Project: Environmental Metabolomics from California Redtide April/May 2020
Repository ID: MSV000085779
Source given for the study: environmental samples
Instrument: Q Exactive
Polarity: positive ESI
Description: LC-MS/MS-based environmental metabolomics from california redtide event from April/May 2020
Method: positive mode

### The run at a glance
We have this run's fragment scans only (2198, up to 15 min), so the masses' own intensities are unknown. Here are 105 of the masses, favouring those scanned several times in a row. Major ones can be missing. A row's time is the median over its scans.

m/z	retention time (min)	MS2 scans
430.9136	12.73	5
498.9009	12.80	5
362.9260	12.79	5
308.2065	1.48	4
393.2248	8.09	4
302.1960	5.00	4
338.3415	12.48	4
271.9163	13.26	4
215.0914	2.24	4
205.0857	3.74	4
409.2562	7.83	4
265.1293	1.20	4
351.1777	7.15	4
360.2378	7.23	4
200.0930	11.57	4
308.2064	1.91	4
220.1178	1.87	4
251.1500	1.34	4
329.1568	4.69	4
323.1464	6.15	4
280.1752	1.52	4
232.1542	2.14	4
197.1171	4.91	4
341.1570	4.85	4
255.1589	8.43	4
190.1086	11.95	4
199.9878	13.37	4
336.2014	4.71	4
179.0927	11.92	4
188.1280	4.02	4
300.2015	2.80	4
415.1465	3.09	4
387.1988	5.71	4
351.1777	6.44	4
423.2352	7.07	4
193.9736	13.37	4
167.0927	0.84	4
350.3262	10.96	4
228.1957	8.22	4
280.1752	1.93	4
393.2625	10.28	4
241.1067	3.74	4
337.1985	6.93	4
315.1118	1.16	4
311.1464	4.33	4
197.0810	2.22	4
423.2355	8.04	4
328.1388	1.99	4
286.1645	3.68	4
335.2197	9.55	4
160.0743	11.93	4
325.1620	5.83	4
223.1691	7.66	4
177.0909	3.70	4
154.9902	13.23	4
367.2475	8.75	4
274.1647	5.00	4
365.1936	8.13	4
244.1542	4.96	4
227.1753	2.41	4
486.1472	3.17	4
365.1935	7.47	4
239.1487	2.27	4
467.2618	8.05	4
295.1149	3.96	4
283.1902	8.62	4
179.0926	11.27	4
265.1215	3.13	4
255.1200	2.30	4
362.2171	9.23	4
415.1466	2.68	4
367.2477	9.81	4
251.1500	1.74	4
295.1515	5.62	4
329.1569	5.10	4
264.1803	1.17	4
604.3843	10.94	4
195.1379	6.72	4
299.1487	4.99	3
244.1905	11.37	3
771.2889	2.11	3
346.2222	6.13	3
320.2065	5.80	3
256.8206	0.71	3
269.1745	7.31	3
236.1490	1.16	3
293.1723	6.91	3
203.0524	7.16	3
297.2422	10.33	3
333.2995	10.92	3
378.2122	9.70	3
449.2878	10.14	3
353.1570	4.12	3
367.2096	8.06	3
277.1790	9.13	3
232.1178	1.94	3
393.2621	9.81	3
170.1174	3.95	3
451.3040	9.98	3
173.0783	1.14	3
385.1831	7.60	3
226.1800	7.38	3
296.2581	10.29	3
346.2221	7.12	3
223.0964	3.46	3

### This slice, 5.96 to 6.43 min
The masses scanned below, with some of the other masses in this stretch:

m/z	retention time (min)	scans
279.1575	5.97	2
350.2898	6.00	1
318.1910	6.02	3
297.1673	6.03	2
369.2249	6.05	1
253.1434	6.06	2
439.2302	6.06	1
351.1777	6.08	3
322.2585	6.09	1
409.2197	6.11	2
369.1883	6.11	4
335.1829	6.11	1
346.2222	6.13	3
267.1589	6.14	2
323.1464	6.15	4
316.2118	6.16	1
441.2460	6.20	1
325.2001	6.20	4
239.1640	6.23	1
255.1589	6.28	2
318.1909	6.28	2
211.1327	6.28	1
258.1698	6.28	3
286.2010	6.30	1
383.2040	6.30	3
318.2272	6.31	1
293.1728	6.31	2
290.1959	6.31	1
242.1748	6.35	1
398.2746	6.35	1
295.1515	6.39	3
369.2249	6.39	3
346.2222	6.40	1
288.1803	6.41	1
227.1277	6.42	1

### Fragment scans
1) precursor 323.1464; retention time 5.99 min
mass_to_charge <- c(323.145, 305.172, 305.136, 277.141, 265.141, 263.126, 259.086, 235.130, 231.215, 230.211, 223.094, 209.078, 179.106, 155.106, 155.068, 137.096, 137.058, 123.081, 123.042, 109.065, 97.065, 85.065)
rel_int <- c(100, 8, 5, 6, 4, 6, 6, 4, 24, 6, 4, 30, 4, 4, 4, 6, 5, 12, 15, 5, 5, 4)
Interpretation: Tentative composition C15H24NaO6+. Confidence 0.82.
Peak assignments: 85.065 C5H9O+; 97.065 C6H9O+; 109.065 C7H9O+; 123.042 C5H8NaO2+; 137.058 C6H10NaO2+; 155.068 C6H12NaO3+; 155.106 C9H15O2+; 179.106 C9H16NaO2+; 209.078 C9H14NaO4+; 223.094 C10H16NaO4+; 235.130 C12H20NaO3+ (loss of C3H4O3); 263.126 C13H20NaO4+ (loss of C2H4O2); 265.141 C13H22NaO4+ (loss of C2H2O2); 277.141 C14H22NaO4+ (loss of CH2O2); 305.136 C15H22NaO5+ (loss of H2O); 323.145 C15H24NaO6+ precursor

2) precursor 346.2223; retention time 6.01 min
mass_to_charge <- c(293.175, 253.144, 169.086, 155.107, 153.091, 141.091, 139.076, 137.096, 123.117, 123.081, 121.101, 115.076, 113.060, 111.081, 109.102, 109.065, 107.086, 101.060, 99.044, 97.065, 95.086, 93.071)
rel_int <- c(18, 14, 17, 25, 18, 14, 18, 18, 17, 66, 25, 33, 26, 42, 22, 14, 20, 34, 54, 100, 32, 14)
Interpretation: C17H32NO6+; most likely C17H28O6 as [M+NH4]+. No structure assigned. Confidence 0.86.
Peak assignments: 93.071 C7H9+; 95.086 C7H11+; 97.065 C6H9O+; 99.044 C5H7O2+; 101.060 C5H9O2+; 107.086 C8H11+; 109.065 C7H9O+; 109.102 C8H13+; 111.081 C7H11O+; 113.060 C6H9O2+; 115.076 C6H11O2+; 123.117 C9H15+; 139.076 C8H11O2+; 141.091 C8H13O2+; 153.091 C9H13O2+; 155.107 C9H15O2+; 169.086 C9H13O3+; 253.144 C14H21O4+; 293.175 C17H25O4+ (loss of 2 H2O + NH3)

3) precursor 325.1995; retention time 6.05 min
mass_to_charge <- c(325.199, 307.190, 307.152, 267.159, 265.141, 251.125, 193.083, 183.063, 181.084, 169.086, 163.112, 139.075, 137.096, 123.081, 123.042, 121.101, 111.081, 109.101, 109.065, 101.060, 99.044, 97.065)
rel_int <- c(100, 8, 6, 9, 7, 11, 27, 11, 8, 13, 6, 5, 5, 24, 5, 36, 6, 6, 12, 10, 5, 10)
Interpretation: Tentative composition C16H30NaO5+. This spectrum alone may not be enough to confirm it. Confidence 0.55.
Peak assignments: 97.065 C6H9O+; 99.044 C5H7O2+; 101.060 C5H9O2+; 109.065 C7H9O+; 109.101 C8H13+; 111.081 C7H11O+; 123.042 C5H8NaO2+; 139.075 C8H11O2+; 163.112 C11H15O+; 169.086 C9H13O3+; 181.084 C8H14NaO3+; 183.063 C7H12NaO4+; 193.083 C9H14NaO3+; 251.125 C12H20NaO4+ (loss of C4H10O); 265.141 C13H22NaO4+ (loss of C3H8O); 307.190 C16H28NaO4+ (loss of H2O); 325.199 C16H30NaO5+ precursor

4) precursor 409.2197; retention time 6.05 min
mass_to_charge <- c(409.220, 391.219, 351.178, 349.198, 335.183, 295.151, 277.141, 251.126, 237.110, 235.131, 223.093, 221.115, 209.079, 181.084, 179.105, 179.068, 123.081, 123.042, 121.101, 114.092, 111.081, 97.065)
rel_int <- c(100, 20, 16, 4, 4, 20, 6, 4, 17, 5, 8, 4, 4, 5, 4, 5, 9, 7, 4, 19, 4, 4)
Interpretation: C20H34NaO7+; most likely C20H34O7 as [M+Na]+. No structure assigned. Confidence 0.78.
Peak assignments: 97.065 C6H9O+; 111.081 C7H11O+; 123.042 C5H8NaO2+; 179.068 C8H12NaO3+; 179.105 C9H16NaO2+; 181.084 C8H14NaO3+; 209.079 C9H14NaO4+; 221.115 C11H18NaO3+; 235.131 C12H20NaO3+; 237.110 C11H18NaO4+; 251.126 C12H20NaO4+; 277.141 C14H22NaO4+; 295.151 C14H24NaO5+; 335.183 C17H28NaO5+ (loss of C3H6O2); 349.198 C18H30NaO5+ (loss of C2H4O2); 351.178 C17H28NaO6+ (loss of C3H6O); 409.220 C20H34NaO7+ precursor

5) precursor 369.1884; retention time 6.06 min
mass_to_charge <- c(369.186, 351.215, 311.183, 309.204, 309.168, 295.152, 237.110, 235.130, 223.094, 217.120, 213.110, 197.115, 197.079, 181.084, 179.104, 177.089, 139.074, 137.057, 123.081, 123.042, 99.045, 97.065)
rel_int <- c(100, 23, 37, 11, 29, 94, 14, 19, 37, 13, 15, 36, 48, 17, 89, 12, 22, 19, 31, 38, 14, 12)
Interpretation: C17H30NaO7+; most likely C17H30O7 as [M+Na]+. No structure assigned. Confidence 0.77.
Peak assignments: 97.065 C6H9O+; 99.045 C5H7O2+; 123.042 C5H8NaO2+; 137.057 C6H10NaO2+; 139.074 C6H12NaO2+; 177.089 C9H14NaO2+; 179.104 C9H16NaO2+; 181.084 C8H14NaO3+; 197.079 C8H14NaO4+; 197.115 C9H18NaO3+; 213.110 C9H18NaO4+; 217.120 C12H18NaO2+; 223.094 C10H16NaO4+; 235.130 C12H20NaO3+; 237.110 C11H18NaO4+; 295.152 C14H24NaO5+ (loss of C3H6O2); 309.168 C15H26NaO5+ (loss of C2H4O2); 311.183 C15H28NaO5+ (loss of C2H2O2); 369.186 C17H30NaO7+ precursor

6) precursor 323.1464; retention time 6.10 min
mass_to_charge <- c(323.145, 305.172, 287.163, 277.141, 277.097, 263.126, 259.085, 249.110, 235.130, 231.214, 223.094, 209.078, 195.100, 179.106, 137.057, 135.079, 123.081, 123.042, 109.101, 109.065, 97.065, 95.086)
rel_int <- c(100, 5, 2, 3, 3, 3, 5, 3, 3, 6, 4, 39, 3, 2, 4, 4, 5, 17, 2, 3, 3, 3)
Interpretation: By mass alone: 109.101 C8H13+, 109.065 C7H9O+, 97.065 C6H9O+, 95.086 C7H11+. Ranked ion formulas (unconfirmed): C15H24NaO6+, score 0.10. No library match.

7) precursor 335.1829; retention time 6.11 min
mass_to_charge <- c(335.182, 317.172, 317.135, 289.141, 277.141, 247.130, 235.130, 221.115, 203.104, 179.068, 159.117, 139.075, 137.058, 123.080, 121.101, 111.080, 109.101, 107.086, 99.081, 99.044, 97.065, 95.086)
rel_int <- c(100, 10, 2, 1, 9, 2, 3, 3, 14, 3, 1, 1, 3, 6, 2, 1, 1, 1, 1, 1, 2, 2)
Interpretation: C17H28NaO5+; most likely C17H28O5 as [M+Na]+. No structure assigned. Confidence 0.78.
Peak assignments: 95.086 C7H11+; 97.065 C6H9O+; 99.044 C5H7O2+; 99.081 C6H11O+; 107.086 C8H11+; 109.101 C8H13+; 111.080 C7H11O+; 137.058 C6H10NaO2+; 139.075 C8H11O2+; 159.117 C12H15+; 179.068 C8H12NaO3+; 203.104 C11H16NaO2+; 221.115 C11H18NaO3+; 235.130 C12H20NaO3+; 247.130 C13H20NaO3+ (loss of C4H8O2); 277.141 C14H22NaO4+ (loss of C3H6O); 289.141 C15H22NaO4+ (loss of C2H6O); 335.182 C17H28NaO5+ precursor

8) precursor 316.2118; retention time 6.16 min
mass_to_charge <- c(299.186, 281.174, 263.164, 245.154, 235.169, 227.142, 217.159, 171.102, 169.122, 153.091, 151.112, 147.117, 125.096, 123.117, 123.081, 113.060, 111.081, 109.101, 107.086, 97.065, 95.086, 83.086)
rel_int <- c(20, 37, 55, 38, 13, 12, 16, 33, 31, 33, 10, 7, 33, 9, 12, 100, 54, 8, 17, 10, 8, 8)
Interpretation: The ion is C16H30NO5+. Confidence 1.00.
Peak assignments: 83.086 C6H11+; 95.086 C7H11+; 97.065 C6H9O+; 107.086 C8H11+; 109.101 C8H13+; 111.081 C7H11O+; 113.060 C6H9O2+; 123.117 C9H15+; 125.096 C8H13O+; 147.117 C11H15+; 151.112 C10H15O+; 153.091 C9H13O2+; 169.122 C10H17O2+; 171.102 C9H15O3+; 217.159 C15H21O+; 235.169 C15H23O2+; 245.154 C16H21O2+; 263.164 C16H23O3+ (loss of 2 H2O + NH3); 299.186 C16H27O5+ (loss of NH3)

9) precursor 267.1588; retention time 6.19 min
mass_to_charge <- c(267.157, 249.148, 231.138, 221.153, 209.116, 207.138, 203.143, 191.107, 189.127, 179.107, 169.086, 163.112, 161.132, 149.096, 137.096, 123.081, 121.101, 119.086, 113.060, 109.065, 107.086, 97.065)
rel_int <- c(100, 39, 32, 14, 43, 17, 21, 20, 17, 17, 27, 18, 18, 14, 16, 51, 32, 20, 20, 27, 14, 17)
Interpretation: Precursor loses H2O to 249.148, 2 H2O to 231.138, C2H4O2 to 207.138, CH2O2 + H2O to 203.143. By mass alone: 163.112 C11H15O+, 149.096 C10H13O+, 119.086 C9H11+, 113.060 C6H9O2+, 109.065 C7H9O+, 107.086 C8H11+, 97.065 C6H9O+. Formula: undetermined. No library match.

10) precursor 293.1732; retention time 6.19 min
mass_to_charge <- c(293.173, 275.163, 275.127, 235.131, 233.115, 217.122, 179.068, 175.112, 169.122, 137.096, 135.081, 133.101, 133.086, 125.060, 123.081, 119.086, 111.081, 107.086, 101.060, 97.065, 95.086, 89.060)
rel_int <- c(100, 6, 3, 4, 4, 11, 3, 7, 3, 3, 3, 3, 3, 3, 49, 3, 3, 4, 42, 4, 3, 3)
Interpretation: Precursor loses H2O to 275.163. By mass alone: 135.081 C9H11O+, 133.101 C10H13+, 133.086 C6H13O3+, 125.060 C7H9O2+, 119.086 C9H11+, 111.081 C7H11O+, 107.086 C8H11+, 101.060 C5H9O2+, 97.065 C6H9O+, 95.086 C7H11+, 89.060 C4H9O2+. Formula: undetermined. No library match.

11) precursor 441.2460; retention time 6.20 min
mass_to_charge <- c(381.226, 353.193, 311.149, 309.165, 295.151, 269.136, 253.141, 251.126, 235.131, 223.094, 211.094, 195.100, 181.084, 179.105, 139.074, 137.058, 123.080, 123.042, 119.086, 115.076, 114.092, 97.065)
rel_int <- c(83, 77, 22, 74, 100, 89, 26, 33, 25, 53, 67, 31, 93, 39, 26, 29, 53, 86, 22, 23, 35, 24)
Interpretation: Precursor loses C2H4O2 to 381.226. By mass alone: 119.086 C9H11+, 115.076 C6H11O2+, 114.092 C6H12NO+, 97.065 C6H9O+. Formula: undetermined. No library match.

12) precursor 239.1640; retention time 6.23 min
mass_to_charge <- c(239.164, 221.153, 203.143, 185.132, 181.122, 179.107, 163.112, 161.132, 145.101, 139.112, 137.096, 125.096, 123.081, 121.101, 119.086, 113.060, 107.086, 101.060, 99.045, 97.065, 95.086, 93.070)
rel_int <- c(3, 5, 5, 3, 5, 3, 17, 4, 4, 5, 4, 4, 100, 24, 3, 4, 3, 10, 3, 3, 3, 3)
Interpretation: The ion is C14H23O3+. Confidence 0.97.
Peak assignments: 101.060 C5H9O2+; 125.096 C8H13O+; 139.112 C9H15O+; 161.132 C12H17+ (loss of C2H6O3); 163.112 C11H15O+ (loss of C3H8O2); 181.122 C11H17O2+ (loss of C3H6O); 203.143 C14H19O+ (loss of 2 H2O); 221.153 C14H21O2+ (loss of H2O); 239.164 C14H23O3+ precursor

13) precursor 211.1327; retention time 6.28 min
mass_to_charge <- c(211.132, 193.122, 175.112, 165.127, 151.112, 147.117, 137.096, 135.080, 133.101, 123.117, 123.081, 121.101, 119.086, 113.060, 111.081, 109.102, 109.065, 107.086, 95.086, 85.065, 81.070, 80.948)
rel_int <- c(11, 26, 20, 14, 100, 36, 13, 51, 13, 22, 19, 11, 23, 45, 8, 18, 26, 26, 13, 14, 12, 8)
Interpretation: C12H19O3+; most likely C12H18O3 as [M+H]+. No structure assigned. Confidence 0.85.
Peak assignments: 81.070 C6H9+; 85.065 C5H9O+; 95.086 C7H11+; 107.086 C8H11+; 109.065 C7H9O+; 109.102 C8H13+; 111.081 C7H11O+; 113.060 C6H9O2+ (loss of C6H10O); 119.086 C9H11+ (loss of C3H8O3); 123.117 C9H15+ (loss of C3H4O3); 133.101 C10H13+ (loss of C2H6O3); 135.080 C9H11O+ (loss of C3H8O2); 147.117 C11H15+ (loss of CH2O2 + H2O); 151.112 C10H15O+ (loss of C2H4O2); 165.127 C11H17O+ (loss of CH2O2); 175.112 C12H15O+ (loss of 2 H2O); 193.122 C12H17O2+ (loss of H2O); 211.132 C12H19O3+ precursor

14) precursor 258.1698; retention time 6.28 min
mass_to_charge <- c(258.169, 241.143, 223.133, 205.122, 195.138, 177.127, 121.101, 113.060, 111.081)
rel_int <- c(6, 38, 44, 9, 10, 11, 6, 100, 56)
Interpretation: The ion is C13H24NO4+. Confidence 1.00. Likely class: Lactones.
Peak assignments: 111.081 C7H11O+; 113.060 C6H9O2+; 177.127 C12H17O+; 195.138 C12H19O2+ (loss of CH5NO2); 205.122 C13H17O2+ (loss of 2 H2O + NH3); 223.133 C13H19O3+ (loss of H2O + NH3); 241.143 C13H21O4+ (loss of NH3); 258.169 C13H24NO4+ precursor

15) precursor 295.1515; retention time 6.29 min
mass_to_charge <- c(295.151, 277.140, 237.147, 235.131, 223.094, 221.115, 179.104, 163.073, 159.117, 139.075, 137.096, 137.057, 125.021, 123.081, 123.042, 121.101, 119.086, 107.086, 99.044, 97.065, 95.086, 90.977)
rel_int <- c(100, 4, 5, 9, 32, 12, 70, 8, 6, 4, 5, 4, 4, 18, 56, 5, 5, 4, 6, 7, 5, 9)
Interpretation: C14H24NaO5+; most likely C14H24O5 as [M+Na]+. No structure assigned. Confidence 0.73.
Peak assignments: 95.086 C7H11+; 97.065 C6H9O+; 99.044 C5H7O2+; 107.086 C8H11+; 119.086 C9H11+; 123.042 C5H8NaO2+; 125.021 C4H6NaO3+; 137.057 C6H10NaO2+; 139.075 C8H11O2+; 159.117 C12H15+; 163.073 C8H12NaO2+; 179.104 C9H16NaO2+; 221.115 C11H18NaO3+ (loss of C3H6O2); 223.094 C10H16NaO4+ (loss of C4H8O); 235.131 C12H20NaO3+ (loss of C2H4O2); 237.147 C12H22NaO3+ (loss of C2H2O2); 295.151 C14H24NaO5+ precursor

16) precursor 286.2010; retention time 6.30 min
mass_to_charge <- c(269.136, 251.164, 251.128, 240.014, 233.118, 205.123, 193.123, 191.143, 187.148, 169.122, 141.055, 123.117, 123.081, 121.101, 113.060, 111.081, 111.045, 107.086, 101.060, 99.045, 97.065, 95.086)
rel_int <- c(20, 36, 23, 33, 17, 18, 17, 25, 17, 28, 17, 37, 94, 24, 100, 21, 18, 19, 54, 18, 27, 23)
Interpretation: C15H28NO4+; most likely C15H24O4 as [M+NH4]+. No structure assigned. Confidence 0.97.
Peak assignments: 95.086 C7H11+; 97.065 C6H9O+; 99.045 C5H7O2+; 101.060 C5H9O2+; 107.086 C8H11+; 111.045 C6H7O2+; 111.081 C7H11O+; 113.060 C6H9O2+; 123.117 C9H15+; 141.055 C7H9O3+; 169.122 C10H17O2+; 187.148 C14H19+; 191.143 C13H19O+; 193.123 C12H17O2+; 205.123 C13H17O2+; 251.164 C15H23O3+ (loss of H2O + NH3)

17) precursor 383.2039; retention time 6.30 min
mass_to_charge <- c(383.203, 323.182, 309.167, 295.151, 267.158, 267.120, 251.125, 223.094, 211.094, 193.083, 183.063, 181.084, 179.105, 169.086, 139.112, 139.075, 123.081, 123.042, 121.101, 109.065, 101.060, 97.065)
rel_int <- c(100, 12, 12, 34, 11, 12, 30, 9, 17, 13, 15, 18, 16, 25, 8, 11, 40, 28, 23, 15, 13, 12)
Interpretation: Tentative composition C18H32NaO7+. Confidence 0.74.
Peak assignments: 97.065 C6H9O+; 101.060 C5H9O2+; 109.065 C7H9O+; 123.042 C5H8NaO2+; 139.075 C8H11O2+; 139.112 C9H15O+; 169.086 C9H13O3+; 179.105 C9H16NaO2+; 181.084 C8H14NaO3+; 183.063 C7H12NaO4+; 193.083 C9H14NaO3+; 211.094 C9H16NaO4+; 251.125 C12H20NaO4+; 267.158 C13H24NaO4+; 295.151 C14H24NaO5+ (loss of C4H8O2); 309.167 C15H26NaO5+ (loss of C3H6O2); 383.203 C18H32NaO7+ precursor

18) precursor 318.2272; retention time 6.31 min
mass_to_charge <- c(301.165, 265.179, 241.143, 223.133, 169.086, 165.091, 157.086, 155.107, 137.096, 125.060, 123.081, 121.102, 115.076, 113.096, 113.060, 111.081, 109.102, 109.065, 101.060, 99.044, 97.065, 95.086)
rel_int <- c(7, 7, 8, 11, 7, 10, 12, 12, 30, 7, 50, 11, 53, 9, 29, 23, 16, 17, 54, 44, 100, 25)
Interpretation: Tentative composition C16H32NO5+. This spectrum alone may not be enough to confirm it. Confidence 0.69.
Peak assignments: 95.086 C7H11+; 97.065 C6H9O+; 99.044 C5H7O2+; 101.060 C5H9O2+; 109.065 C7H9O+; 109.102 C8H13+; 111.081 C7H11O+; 113.060 C6H9O2+; 113.096 C7H13O+; 115.076 C6H11O2+; 125.060 C7H9O2+; 155.107 C9H15O2+; 157.086 C8H13O3+; 165.091 C10H13O2+; 169.086 C9H13O3+; 223.133 C13H19O3+; 241.143 C13H21O4+

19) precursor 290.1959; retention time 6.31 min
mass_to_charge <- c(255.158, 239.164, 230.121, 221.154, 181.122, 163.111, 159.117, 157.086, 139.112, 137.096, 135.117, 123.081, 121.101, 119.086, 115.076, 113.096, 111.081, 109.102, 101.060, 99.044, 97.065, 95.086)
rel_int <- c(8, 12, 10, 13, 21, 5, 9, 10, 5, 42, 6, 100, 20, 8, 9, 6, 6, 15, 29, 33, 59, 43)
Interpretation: Comes out with scan 15, and together they fit one molecule, C14H24O5, as [M+Na]+ there and [M+NH4]+ here. That would make the ion C14H28NO5+.
Peak assignments: 95.086 C7H11+; 97.065 C6H9O+; 99.044 C5H7O2+; 101.060 C5H9O2+; 109.102 C8H13+; 111.081 C7H11O+; 113.096 C7H13O+; 115.076 C6H11O2+; 119.086 C9H11+; 135.117 C10H15+; 139.112 C9H15O+; 157.086 C8H13O3+; 159.117 C12H15+; 163.111 C11H15O+; 181.122 C11H17O2+

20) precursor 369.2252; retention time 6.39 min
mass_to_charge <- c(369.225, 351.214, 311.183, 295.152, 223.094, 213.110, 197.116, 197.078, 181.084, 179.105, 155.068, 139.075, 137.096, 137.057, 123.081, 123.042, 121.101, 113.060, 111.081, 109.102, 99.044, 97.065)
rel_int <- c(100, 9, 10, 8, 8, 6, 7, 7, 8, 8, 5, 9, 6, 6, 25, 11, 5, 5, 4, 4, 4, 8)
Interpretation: Tentative composition C18H34NaO6+. Confidence 0.63.
Peak assignments: 97.065 C6H9O+; 99.044 C5H7O2+; 109.102 C8H13+; 111.081 C7H11O+; 113.060 C6H9O2+; 123.042 C5H8NaO2+; 137.057 C6H10NaO2+; 139.075 C8H11O2+; 155.068 C6H12NaO3+; 179.105 C9H16NaO2+; 181.084 C8H14NaO3+; 197.078 C8H14NaO4+; 197.116 C9H18NaO3+; 213.110 C9H18NaO4+; 223.094 C10H16NaO4+; 295.152 C14H24NaO5+ (loss of C4H10O); 311.183 C15H28NaO5+ (loss of C3H6O); 351.214 C18H32NaO5+ (loss of H2O); 369.225 C18H34NaO6+ precursor

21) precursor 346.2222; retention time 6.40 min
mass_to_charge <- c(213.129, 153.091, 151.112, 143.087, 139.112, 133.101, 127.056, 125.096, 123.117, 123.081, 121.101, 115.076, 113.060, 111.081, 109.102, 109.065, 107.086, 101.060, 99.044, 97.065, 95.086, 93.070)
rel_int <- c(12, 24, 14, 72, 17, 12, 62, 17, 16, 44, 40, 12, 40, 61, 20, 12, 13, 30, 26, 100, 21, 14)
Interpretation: Tentative composition C17H32NO6+. Confidence 0.71.
Peak assignments: 93.070 C7H9+; 95.086 C7H11+; 97.065 C6H9O+; 99.044 C5H7O2+; 101.060 C5H9O2+; 107.086 C8H11+; 109.065 C7H9O+; 109.102 C8H13+; 111.081 C7H11O+; 113.060 C6H9O2+; 115.076 C6H11O2+; 123.117 C9H15+; 125.096 C8H13O+; 133.101 C10H13+; 139.112 C9H15O+; 151.112 C10H15O+; 153.091 C9H13O2+

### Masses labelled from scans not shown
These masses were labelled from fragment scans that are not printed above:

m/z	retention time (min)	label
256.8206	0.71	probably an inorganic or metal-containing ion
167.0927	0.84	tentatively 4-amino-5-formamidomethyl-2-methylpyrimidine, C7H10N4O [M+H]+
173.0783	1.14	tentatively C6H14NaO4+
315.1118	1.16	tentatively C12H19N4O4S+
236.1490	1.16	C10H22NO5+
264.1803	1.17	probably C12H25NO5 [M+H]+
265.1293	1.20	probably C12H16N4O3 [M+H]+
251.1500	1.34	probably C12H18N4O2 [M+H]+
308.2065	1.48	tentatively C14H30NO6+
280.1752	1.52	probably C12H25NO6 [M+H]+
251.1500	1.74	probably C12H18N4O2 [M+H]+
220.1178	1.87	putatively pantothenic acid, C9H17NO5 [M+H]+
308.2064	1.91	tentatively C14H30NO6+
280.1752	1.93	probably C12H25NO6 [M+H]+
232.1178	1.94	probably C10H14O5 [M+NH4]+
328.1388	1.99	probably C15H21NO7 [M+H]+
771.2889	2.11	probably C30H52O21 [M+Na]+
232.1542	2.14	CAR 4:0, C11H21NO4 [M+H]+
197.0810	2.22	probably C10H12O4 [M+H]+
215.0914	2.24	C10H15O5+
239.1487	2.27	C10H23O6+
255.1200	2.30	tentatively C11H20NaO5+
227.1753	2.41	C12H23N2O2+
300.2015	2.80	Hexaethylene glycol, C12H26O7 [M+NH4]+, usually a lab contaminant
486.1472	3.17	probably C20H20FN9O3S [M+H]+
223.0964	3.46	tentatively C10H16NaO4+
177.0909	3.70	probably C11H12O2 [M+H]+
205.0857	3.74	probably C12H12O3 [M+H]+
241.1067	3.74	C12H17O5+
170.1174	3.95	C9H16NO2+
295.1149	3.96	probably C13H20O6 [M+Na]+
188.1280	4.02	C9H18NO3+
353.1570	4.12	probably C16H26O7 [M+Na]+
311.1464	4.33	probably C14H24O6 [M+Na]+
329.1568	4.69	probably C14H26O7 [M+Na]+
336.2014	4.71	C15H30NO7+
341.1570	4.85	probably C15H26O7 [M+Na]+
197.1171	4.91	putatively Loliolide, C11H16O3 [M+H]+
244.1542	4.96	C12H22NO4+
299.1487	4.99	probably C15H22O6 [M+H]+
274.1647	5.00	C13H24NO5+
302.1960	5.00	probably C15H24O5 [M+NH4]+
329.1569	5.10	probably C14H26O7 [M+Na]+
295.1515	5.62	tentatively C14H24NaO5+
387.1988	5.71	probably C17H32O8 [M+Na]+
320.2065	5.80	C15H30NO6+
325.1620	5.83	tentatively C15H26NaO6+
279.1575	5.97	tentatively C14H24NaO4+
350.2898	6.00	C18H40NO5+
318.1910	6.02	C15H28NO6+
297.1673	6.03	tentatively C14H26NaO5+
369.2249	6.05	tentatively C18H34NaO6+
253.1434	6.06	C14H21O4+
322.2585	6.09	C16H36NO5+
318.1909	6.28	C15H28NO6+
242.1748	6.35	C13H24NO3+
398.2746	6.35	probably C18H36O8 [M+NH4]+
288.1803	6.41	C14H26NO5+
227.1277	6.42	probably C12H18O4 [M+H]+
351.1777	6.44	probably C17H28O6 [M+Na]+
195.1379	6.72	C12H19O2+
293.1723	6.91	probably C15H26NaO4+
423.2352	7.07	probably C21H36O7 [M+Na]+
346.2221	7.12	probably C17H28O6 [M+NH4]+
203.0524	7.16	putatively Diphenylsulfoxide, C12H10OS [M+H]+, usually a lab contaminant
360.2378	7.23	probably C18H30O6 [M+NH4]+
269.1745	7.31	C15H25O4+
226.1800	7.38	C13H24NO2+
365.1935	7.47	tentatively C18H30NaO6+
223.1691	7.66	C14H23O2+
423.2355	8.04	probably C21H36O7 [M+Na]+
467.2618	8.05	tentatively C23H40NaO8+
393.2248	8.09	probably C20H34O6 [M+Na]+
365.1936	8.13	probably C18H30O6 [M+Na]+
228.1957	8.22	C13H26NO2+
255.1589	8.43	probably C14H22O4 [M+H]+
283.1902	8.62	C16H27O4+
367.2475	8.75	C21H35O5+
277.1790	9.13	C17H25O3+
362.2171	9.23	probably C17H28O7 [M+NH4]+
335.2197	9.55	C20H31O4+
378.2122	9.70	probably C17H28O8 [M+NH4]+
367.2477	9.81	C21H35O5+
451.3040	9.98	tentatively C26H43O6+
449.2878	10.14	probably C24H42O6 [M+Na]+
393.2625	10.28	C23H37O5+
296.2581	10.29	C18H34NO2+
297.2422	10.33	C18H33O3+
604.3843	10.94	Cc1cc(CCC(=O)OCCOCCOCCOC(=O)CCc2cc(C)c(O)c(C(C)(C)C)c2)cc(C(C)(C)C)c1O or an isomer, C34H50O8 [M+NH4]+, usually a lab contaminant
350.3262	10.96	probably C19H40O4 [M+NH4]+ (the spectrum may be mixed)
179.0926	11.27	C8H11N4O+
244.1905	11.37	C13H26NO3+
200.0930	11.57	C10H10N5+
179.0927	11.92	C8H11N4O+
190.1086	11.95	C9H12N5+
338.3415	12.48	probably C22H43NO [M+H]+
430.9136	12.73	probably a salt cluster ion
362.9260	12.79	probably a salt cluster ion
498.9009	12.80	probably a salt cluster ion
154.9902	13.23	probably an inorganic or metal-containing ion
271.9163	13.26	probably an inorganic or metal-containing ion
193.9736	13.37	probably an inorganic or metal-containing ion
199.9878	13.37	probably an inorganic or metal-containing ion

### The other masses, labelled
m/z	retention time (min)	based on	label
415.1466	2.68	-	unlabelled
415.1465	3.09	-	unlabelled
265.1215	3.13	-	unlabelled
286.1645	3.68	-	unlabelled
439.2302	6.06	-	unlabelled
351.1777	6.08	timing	probably [M+Na]+ of the molecule that gives 346.2222 (C17H28O6)
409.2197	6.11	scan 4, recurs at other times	probably C20H34O7 [M+Na]+ (perhaps background, or a peak's tail)
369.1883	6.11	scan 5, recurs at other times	probably C17H30O7 [M+Na]+ (perhaps background, or a peak's tail)
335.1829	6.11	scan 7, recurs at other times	probably C17H28O5 [M+Na]+ (perhaps background, or a peak's tail)
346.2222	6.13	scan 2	probably C17H28O6 [M+NH4]+
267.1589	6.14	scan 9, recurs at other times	unlabelled (perhaps background, or a peak's tail)
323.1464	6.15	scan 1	tentatively C15H24NaO6+
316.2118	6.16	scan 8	C16H30NO5+
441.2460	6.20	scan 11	unlabelled
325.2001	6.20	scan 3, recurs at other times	tentatively C16H30NaO5+ (perhaps background, or a peak's tail)
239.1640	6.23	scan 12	C14H23O3+
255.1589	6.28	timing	probably [M+H-H2O]+ of the molecule that gives 290.1959 (C14H24O5)
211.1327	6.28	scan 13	probably C12H18O3 [M+H]+
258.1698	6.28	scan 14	C13H24NO4+
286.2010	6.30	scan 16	probably C15H24O4 [M+NH4]+
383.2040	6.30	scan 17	tentatively C18H32NaO7+
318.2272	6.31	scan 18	tentatively C16H32NO5+
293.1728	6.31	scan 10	unlabelled
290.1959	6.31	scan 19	probably C14H24O5 [M+NH4]+
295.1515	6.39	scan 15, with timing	probably [M+Na]+ of the molecule that gives 290.1959 (C14H24O5)
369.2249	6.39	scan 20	tentatively C18H34NaO6+
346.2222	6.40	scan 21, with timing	probably [M+NH4]+ of the molecule that gives 351.1777 (C17H28O6)
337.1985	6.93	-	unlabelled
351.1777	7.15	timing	probably [M+Na]+ of the molecule that gives 346.2221 (C17H28O6)
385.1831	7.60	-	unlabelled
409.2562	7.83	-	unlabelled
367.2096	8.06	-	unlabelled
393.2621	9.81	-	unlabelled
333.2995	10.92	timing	probably [M+H]+ of the molecule that gives 350.3262 (C19H40O4)
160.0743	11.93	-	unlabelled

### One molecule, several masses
- At 6.13 min, 2 masses probably come from one molecule, C17H28O6: 346.2222 [M+NH4]+ and 351.1777 [M+Na]+.
- At 6.31 min, 3 masses probably come from one molecule, C14H24O5: 290.1959 [M+NH4]+, 295.1515 [M+Na]+ and 255.1589 [M+H-H2O]+.
- At 6.44 min, 2 masses probably come from one molecule, C17H28O6: 351.1777 [M+Na]+ and 346.2222 [M+NH4]+.
- At 7.12 min, 2 masses probably come from one molecule, C17H28O6: 346.2221 [M+NH4]+ and 351.1777 [M+Na]+.
- At 10.96 min, 2 masses probably come from one molecule, C19H40O4: 350.3262 [M+NH4]+ and 333.2995 [M+H]+.